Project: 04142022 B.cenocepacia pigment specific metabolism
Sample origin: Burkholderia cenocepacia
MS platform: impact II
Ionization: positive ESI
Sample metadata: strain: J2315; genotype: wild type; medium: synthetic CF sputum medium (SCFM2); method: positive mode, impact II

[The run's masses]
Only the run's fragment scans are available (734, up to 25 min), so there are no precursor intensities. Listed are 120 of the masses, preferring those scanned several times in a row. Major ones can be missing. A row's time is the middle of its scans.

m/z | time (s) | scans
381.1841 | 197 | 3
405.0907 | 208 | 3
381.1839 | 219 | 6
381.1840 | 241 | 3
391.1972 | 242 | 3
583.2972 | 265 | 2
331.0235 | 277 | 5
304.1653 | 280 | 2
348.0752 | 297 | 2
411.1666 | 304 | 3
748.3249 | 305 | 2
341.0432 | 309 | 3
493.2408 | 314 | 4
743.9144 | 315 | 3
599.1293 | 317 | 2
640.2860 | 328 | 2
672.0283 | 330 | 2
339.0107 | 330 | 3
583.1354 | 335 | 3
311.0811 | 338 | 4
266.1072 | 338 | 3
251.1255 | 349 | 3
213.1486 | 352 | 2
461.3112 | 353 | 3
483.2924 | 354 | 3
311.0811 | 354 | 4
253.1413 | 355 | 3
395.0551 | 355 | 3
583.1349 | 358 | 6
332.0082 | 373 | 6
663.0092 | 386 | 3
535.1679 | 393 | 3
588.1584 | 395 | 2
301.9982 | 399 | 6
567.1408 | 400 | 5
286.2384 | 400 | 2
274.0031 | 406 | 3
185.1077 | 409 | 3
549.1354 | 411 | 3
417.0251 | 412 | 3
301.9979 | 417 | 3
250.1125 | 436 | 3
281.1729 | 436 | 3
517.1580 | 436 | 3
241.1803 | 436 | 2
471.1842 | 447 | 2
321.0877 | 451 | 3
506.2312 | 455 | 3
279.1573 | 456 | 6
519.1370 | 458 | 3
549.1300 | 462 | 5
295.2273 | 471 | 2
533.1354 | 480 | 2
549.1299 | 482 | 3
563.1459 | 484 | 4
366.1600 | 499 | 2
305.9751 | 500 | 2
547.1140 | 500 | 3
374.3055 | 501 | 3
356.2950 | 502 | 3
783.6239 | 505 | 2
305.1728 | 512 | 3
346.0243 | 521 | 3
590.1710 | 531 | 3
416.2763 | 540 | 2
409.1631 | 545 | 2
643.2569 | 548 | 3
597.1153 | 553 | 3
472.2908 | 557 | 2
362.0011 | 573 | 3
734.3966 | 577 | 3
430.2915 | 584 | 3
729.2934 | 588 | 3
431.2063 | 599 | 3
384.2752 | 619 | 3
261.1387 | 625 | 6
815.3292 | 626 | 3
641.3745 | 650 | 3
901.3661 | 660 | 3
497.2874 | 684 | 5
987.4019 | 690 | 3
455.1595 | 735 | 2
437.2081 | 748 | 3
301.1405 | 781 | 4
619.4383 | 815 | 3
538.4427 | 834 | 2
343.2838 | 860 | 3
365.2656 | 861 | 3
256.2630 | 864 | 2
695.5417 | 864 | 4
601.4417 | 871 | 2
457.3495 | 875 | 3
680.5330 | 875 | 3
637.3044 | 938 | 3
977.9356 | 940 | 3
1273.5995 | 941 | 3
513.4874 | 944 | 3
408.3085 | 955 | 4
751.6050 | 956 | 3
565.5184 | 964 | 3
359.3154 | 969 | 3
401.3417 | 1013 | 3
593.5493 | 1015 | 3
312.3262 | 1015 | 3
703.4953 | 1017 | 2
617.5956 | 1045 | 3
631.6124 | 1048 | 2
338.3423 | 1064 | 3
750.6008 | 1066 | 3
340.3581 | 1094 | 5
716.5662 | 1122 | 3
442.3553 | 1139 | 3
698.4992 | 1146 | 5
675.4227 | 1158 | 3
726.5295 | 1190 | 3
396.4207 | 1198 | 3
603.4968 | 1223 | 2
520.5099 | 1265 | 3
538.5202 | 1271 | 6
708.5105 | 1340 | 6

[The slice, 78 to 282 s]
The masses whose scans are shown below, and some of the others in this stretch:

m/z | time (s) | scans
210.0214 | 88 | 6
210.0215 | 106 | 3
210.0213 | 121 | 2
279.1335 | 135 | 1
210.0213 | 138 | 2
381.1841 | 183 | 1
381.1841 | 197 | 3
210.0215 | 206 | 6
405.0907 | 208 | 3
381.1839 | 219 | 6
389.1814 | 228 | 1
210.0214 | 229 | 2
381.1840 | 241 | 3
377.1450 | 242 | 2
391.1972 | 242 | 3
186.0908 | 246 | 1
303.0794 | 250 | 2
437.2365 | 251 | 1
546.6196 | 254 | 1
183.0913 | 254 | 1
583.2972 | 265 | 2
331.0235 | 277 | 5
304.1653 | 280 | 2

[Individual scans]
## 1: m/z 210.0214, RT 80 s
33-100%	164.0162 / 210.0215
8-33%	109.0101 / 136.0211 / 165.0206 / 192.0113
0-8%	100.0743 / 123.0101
Likely formula C9H7NO3S ([M+H]+, ion C9H8NO3S+).
Candidates for C9H7NO3S [M+H]+, with the chance of each:
  0.17 2-(2-oxo-1,3-benzothiazol-3-yl)acetic acid, O=C(O)Cn1c(=O)sc2ccccc21
  0.09 2-(2-thiophen-2-yl-1,3-oxazol-4-yl)acetic acid, O=C(O)Cc1coc(-c2cccs2)n1
  0.74 something else

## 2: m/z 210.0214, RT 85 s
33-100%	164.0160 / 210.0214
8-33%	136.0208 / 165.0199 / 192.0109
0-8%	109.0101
Likely formula C9H7NO3S ([M+H]+, ion C9H8NO3S+).
Candidates for C9H7NO3S [M+H]+, with the chance of each:
  0.17 2-(2-oxo-1,3-benzothiazol-3-yl)acetic acid, O=C(O)Cn1c(=O)sc2ccccc21
  0.09 2-(2-thiophen-2-yl-1,3-oxazol-4-yl)acetic acid, O=C(O)Cc1coc(-c2cccs2)n1
  0.74 something else

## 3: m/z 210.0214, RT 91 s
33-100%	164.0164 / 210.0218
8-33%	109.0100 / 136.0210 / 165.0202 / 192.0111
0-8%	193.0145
Likely formula C9H7NO3S ([M+H]+, ion C9H8NO3S+).
Candidates for C9H7NO3S [M+H]+, with the chance of each:
  0.17 2-(2-oxo-1,3-benzothiazol-3-yl)acetic acid, O=C(O)Cn1c(=O)sc2ccccc21
  0.09 2-(2-thiophen-2-yl-1,3-oxazol-4-yl)acetic acid, O=C(O)Cc1coc(-c2cccs2)n1
  0.74 something else

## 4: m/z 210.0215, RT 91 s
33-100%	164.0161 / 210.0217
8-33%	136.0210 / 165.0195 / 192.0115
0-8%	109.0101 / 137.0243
Likely formula C9H7NO3S ([M+H]+, ion C9H8NO3S+).
Candidates for C9H7NO3S [M+H]+, with the chance of each:
  0.17 2-(2-oxo-1,3-benzothiazol-3-yl)acetic acid, O=C(O)Cn1c(=O)sc2ccccc21
  0.09 2-(2-thiophen-2-yl-1,3-oxazol-4-yl)acetic acid, O=C(O)Cc1coc(-c2cccs2)n1
  0.74 something else

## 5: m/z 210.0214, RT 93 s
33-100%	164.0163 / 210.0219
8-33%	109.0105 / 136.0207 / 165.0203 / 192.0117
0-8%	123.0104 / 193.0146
Likely formula C9H7NO3S ([M+H]+, ion C9H8NO3S+).
Candidates for C9H7NO3S [M+H]+, with the chance of each:
  0.17 2-(2-oxo-1,3-benzothiazol-3-yl)acetic acid, O=C(O)Cn1c(=O)sc2ccccc21
  0.09 2-(2-thiophen-2-yl-1,3-oxazol-4-yl)acetic acid, O=C(O)Cc1coc(-c2cccs2)n1
  0.74 something else

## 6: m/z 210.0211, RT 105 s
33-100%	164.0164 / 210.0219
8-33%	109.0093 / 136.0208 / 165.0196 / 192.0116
Likely formula C9H7NO3S ([M+H]+, ion C9H8NO3S+).
Candidates for C9H7NO3S [M+H]+, with the chance of each:
  0.17 2-(2-oxo-1,3-benzothiazol-3-yl)acetic acid, O=C(O)Cn1c(=O)sc2ccccc21
  0.09 2-(2-thiophen-2-yl-1,3-oxazol-4-yl)acetic acid, O=C(O)Cc1coc(-c2cccs2)n1
  0.74 something else

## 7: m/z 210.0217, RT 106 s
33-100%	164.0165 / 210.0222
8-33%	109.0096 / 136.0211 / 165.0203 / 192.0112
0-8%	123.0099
Likely formula C9H7NO3S ([M+H]+, ion C9H8NO3S+).
Candidates for C9H7NO3S [M+H]+, with the chance of each:
  0.17 2-(2-oxo-1,3-benzothiazol-3-yl)acetic acid, O=C(O)Cn1c(=O)sc2ccccc21
  0.09 2-(2-thiophen-2-yl-1,3-oxazol-4-yl)acetic acid, O=C(O)Cc1coc(-c2cccs2)n1
  0.74 something else

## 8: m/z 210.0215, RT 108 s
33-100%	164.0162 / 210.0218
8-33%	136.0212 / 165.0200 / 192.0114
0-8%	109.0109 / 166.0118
Likely formula C9H7NO3S ([M+H]+, ion C9H8NO3S+).
Candidates for C9H7NO3S [M+H]+, with the chance of each:
  0.17 2-(2-oxo-1,3-benzothiazol-3-yl)acetic acid, O=C(O)Cn1c(=O)sc2ccccc21
  0.09 2-(2-thiophen-2-yl-1,3-oxazol-4-yl)acetic acid, O=C(O)Cc1coc(-c2cccs2)n1
  0.74 something else

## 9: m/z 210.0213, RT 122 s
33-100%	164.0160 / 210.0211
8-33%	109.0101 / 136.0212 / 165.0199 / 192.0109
Likely formula C9H7NO3S ([M+H]+, ion C9H8NO3S+).
Candidates for C9H7NO3S [M+H]+, with the chance of each:
  0.17 2-(2-oxo-1,3-benzothiazol-3-yl)acetic acid, O=C(O)Cn1c(=O)sc2ccccc21
  0.09 2-(2-thiophen-2-yl-1,3-oxazol-4-yl)acetic acid, O=C(O)Cc1coc(-c2cccs2)n1
  0.74 something else

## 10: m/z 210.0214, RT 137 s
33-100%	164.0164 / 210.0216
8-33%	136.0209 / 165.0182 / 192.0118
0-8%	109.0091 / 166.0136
Likely formula C9H7NO3S ([M+H]+, ion C9H8NO3S+).
Candidates for C9H7NO3S [M+H]+, with the chance of each:
  0.17 2-(2-oxo-1,3-benzothiazol-3-yl)acetic acid, O=C(O)Cn1c(=O)sc2ccccc21
  0.09 2-(2-thiophen-2-yl-1,3-oxazol-4-yl)acetic acid, O=C(O)Cc1coc(-c2cccs2)n1
  0.74 something else

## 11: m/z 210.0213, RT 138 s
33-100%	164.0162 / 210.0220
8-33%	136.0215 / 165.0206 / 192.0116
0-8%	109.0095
Likely formula C9H7NO3S ([M+H]+, ion C9H8NO3S+).
Candidates for C9H7NO3S [M+H]+, with the chance of each:
  0.17 2-(2-oxo-1,3-benzothiazol-3-yl)acetic acid, O=C(O)Cn1c(=O)sc2ccccc21
  0.09 2-(2-thiophen-2-yl-1,3-oxazol-4-yl)acetic acid, O=C(O)Cc1coc(-c2cccs2)n1
  0.74 something else

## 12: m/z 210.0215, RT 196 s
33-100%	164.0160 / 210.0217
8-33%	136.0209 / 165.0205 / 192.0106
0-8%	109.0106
Likely formula C9H7NO3S ([M+H]+, ion C9H8NO3S+).
Candidates for C9H7NO3S [M+H]+, with the chance of each:
  0.17 2-(2-oxo-1,3-benzothiazol-3-yl)acetic acid, O=C(O)Cn1c(=O)sc2ccccc21
  0.09 2-(2-thiophen-2-yl-1,3-oxazol-4-yl)acetic acid, O=C(O)Cc1coc(-c2cccs2)n1
  0.74 something else

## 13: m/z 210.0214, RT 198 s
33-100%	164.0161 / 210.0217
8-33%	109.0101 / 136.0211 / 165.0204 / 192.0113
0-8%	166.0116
Likely formula C9H7NO3S ([M+H]+, ion C9H8NO3S+).
Candidates for C9H7NO3S [M+H]+, with the chance of each:
  0.17 2-(2-oxo-1,3-benzothiazol-3-yl)acetic acid, O=C(O)Cn1c(=O)sc2ccccc21
  0.09 2-(2-thiophen-2-yl-1,3-oxazol-4-yl)acetic acid, O=C(O)Cc1coc(-c2cccs2)n1
  0.74 something else

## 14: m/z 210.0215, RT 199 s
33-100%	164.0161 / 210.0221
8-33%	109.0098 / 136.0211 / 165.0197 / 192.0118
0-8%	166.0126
Likely formula C9H7NO3S ([M+H]+, ion C9H8NO3S+).
Candidates for C9H7NO3S [M+H]+, with the chance of each:
  0.17 2-(2-oxo-1,3-benzothiazol-3-yl)acetic acid, O=C(O)Cn1c(=O)sc2ccccc21
  0.09 2-(2-thiophen-2-yl-1,3-oxazol-4-yl)acetic acid, O=C(O)Cc1coc(-c2cccs2)n1
  0.74 something else

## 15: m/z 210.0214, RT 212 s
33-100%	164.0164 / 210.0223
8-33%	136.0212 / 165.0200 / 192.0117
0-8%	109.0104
Likely formula C9H7NO3S ([M+H]+, ion C9H8NO3S+).
Candidates for C9H7NO3S [M+H]+, with the chance of each:
  0.17 2-(2-oxo-1,3-benzothiazol-3-yl)acetic acid, O=C(O)Cn1c(=O)sc2ccccc21
  0.09 2-(2-thiophen-2-yl-1,3-oxazol-4-yl)acetic acid, O=C(O)Cc1coc(-c2cccs2)n1
  0.74 something else

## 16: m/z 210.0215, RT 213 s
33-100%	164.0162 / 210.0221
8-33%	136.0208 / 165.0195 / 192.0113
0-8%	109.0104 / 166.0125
Likely formula C9H7NO3S ([M+H]+, ion C9H8NO3S+).
Candidates for C9H7NO3S [M+H]+, with the chance of each:
  0.17 2-(2-oxo-1,3-benzothiazol-3-yl)acetic acid, O=C(O)Cn1c(=O)sc2ccccc21
  0.09 2-(2-thiophen-2-yl-1,3-oxazol-4-yl)acetic acid, O=C(O)Cc1coc(-c2cccs2)n1
  0.74 something else

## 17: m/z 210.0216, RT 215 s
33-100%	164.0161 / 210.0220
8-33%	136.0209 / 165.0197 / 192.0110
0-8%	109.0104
Likely formula C9H7NO3S ([M+H]+, ion C9H8NO3S+).
Candidates for C9H7NO3S [M+H]+, with the chance of each:
  0.17 2-(2-oxo-1,3-benzothiazol-3-yl)acetic acid, O=C(O)Cn1c(=O)sc2ccccc21
  0.09 2-(2-thiophen-2-yl-1,3-oxazol-4-yl)acetic acid, O=C(O)Cc1coc(-c2cccs2)n1
  0.74 something else

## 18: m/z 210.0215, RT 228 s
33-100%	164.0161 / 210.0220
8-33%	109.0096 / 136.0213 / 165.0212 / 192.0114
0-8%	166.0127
Likely formula C9H7NO3S ([M+H]+, ion C9H8NO3S+).
Candidates for C9H7NO3S [M+H]+, with the chance of each:
  0.17 2-(2-oxo-1,3-benzothiazol-3-yl)acetic acid, O=C(O)Cn1c(=O)sc2ccccc21
  0.09 2-(2-thiophen-2-yl-1,3-oxazol-4-yl)acetic acid, O=C(O)Cc1coc(-c2cccs2)n1
  0.74 something else

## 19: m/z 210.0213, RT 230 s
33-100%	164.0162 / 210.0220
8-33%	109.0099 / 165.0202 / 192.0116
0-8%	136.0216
Likely formula C9H7NO3S ([M+H]+, ion C9H8NO3S+).
Candidates for C9H7NO3S [M+H]+, with the chance of each:
  0.17 2-(2-oxo-1,3-benzothiazol-3-yl)acetic acid, O=C(O)Cn1c(=O)sc2ccccc21
  0.09 2-(2-thiophen-2-yl-1,3-oxazol-4-yl)acetic acid, O=C(O)Cc1coc(-c2cccs2)n1
  0.74 something else

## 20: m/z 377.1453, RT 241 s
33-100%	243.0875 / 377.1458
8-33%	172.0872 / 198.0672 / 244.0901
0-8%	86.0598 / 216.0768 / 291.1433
Riboflavin, Cc1cc2nc3c(=O)[nH]c(=O)nc-3n(CC(O)C(O)C(O)CO)c2cc1C; C17H20N4O6, [M+H]+. No standard was run. Class: Pteridines and derivatives.
Candidates for C17H20N4O6 [M+H]+, with the chance of each:
  0.94 Riboflavin, Cc1cc2nc3c(=O)[nH]c(=O)nc-3n(CC(O)C(O)C(O)CO)c2cc1C
  0.06 something else

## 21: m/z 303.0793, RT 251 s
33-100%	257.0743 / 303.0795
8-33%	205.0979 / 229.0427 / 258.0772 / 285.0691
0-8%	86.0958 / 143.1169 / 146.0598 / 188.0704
Likely formula C15H14N2O3S ([M+H]+, ion C15H15N2O3S+).

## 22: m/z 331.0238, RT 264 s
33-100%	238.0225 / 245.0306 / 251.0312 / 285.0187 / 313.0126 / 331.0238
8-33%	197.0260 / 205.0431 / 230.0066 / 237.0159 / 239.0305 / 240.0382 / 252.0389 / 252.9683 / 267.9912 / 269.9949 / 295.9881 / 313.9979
Likely formula C12H14N2O3S3 ([M+H]+, ion C12H15N2O3S3+).

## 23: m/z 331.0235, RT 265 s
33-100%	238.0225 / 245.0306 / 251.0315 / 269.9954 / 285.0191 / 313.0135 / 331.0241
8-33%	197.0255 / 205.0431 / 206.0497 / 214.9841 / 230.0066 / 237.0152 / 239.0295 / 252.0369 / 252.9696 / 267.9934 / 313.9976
Likely formula C12H14N2O3S3 ([M+H]+, ion C12H15N2O3S3+).

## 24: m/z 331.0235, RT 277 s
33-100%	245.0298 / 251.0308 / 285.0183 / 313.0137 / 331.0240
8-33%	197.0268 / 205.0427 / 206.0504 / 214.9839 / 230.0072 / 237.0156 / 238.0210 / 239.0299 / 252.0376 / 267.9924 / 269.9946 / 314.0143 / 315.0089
Likely formula C12H14N2O3S3 ([M+H]+, ion C12H15N2O3S3+).

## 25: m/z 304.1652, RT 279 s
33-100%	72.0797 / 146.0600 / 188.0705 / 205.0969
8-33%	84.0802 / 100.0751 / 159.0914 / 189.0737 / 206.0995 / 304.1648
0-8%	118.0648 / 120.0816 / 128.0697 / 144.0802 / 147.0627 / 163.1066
C16H21N3O3, [M+H]+: Val-trp or an isomer (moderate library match). CC(C)C(N)C(=O)NC(Cc1c[nH]c2ccccc12)C(=O)O. (Carboxylic acids and derivatives)

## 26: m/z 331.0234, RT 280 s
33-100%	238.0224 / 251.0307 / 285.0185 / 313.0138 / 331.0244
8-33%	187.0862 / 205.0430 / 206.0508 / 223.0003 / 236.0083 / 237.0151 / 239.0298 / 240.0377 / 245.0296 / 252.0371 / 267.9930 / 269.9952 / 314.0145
Likely formula C12H14N2O3S3 ([M+H]+, ion C12H15N2O3S3+).

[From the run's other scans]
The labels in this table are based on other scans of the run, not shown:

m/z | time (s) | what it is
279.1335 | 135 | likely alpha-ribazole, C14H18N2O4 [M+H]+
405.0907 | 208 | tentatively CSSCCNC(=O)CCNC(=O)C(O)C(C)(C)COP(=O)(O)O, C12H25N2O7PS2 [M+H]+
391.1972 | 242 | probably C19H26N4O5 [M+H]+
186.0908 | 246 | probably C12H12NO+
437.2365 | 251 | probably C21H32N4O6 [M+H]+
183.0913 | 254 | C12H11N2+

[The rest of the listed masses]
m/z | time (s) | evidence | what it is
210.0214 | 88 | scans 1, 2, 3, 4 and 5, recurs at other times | probably C9H7NO3S [M+H]+ (perhaps background, or a peak's tail)
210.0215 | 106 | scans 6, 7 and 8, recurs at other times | probably C9H7NO3S [M+H]+ (perhaps background, or a peak's tail)
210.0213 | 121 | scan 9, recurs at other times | probably C9H7NO3S [M+H]+ (perhaps background, or a peak's tail)
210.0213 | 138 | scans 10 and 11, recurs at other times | probably C9H7NO3S [M+H]+ (perhaps background, or a peak's tail)
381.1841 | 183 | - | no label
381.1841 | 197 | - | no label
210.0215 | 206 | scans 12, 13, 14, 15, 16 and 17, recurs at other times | probably C9H7NO3S [M+H]+ (perhaps background, or a peak's tail)
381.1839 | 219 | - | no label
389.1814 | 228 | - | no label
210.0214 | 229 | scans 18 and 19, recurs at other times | probably C9H7NO3S [M+H]+ (perhaps background, or a peak's tail)
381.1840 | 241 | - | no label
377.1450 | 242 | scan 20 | Riboflavin, C17H20N4O6 [M+H]+
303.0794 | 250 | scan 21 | probably C15H14N2O3S [M+H]+
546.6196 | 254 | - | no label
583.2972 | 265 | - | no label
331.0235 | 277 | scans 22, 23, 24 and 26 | probably C12H14N2O3S3 [M+H]+
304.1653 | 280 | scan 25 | tentatively Val-trp or an isomer, C16H21N3O3 [M+H]+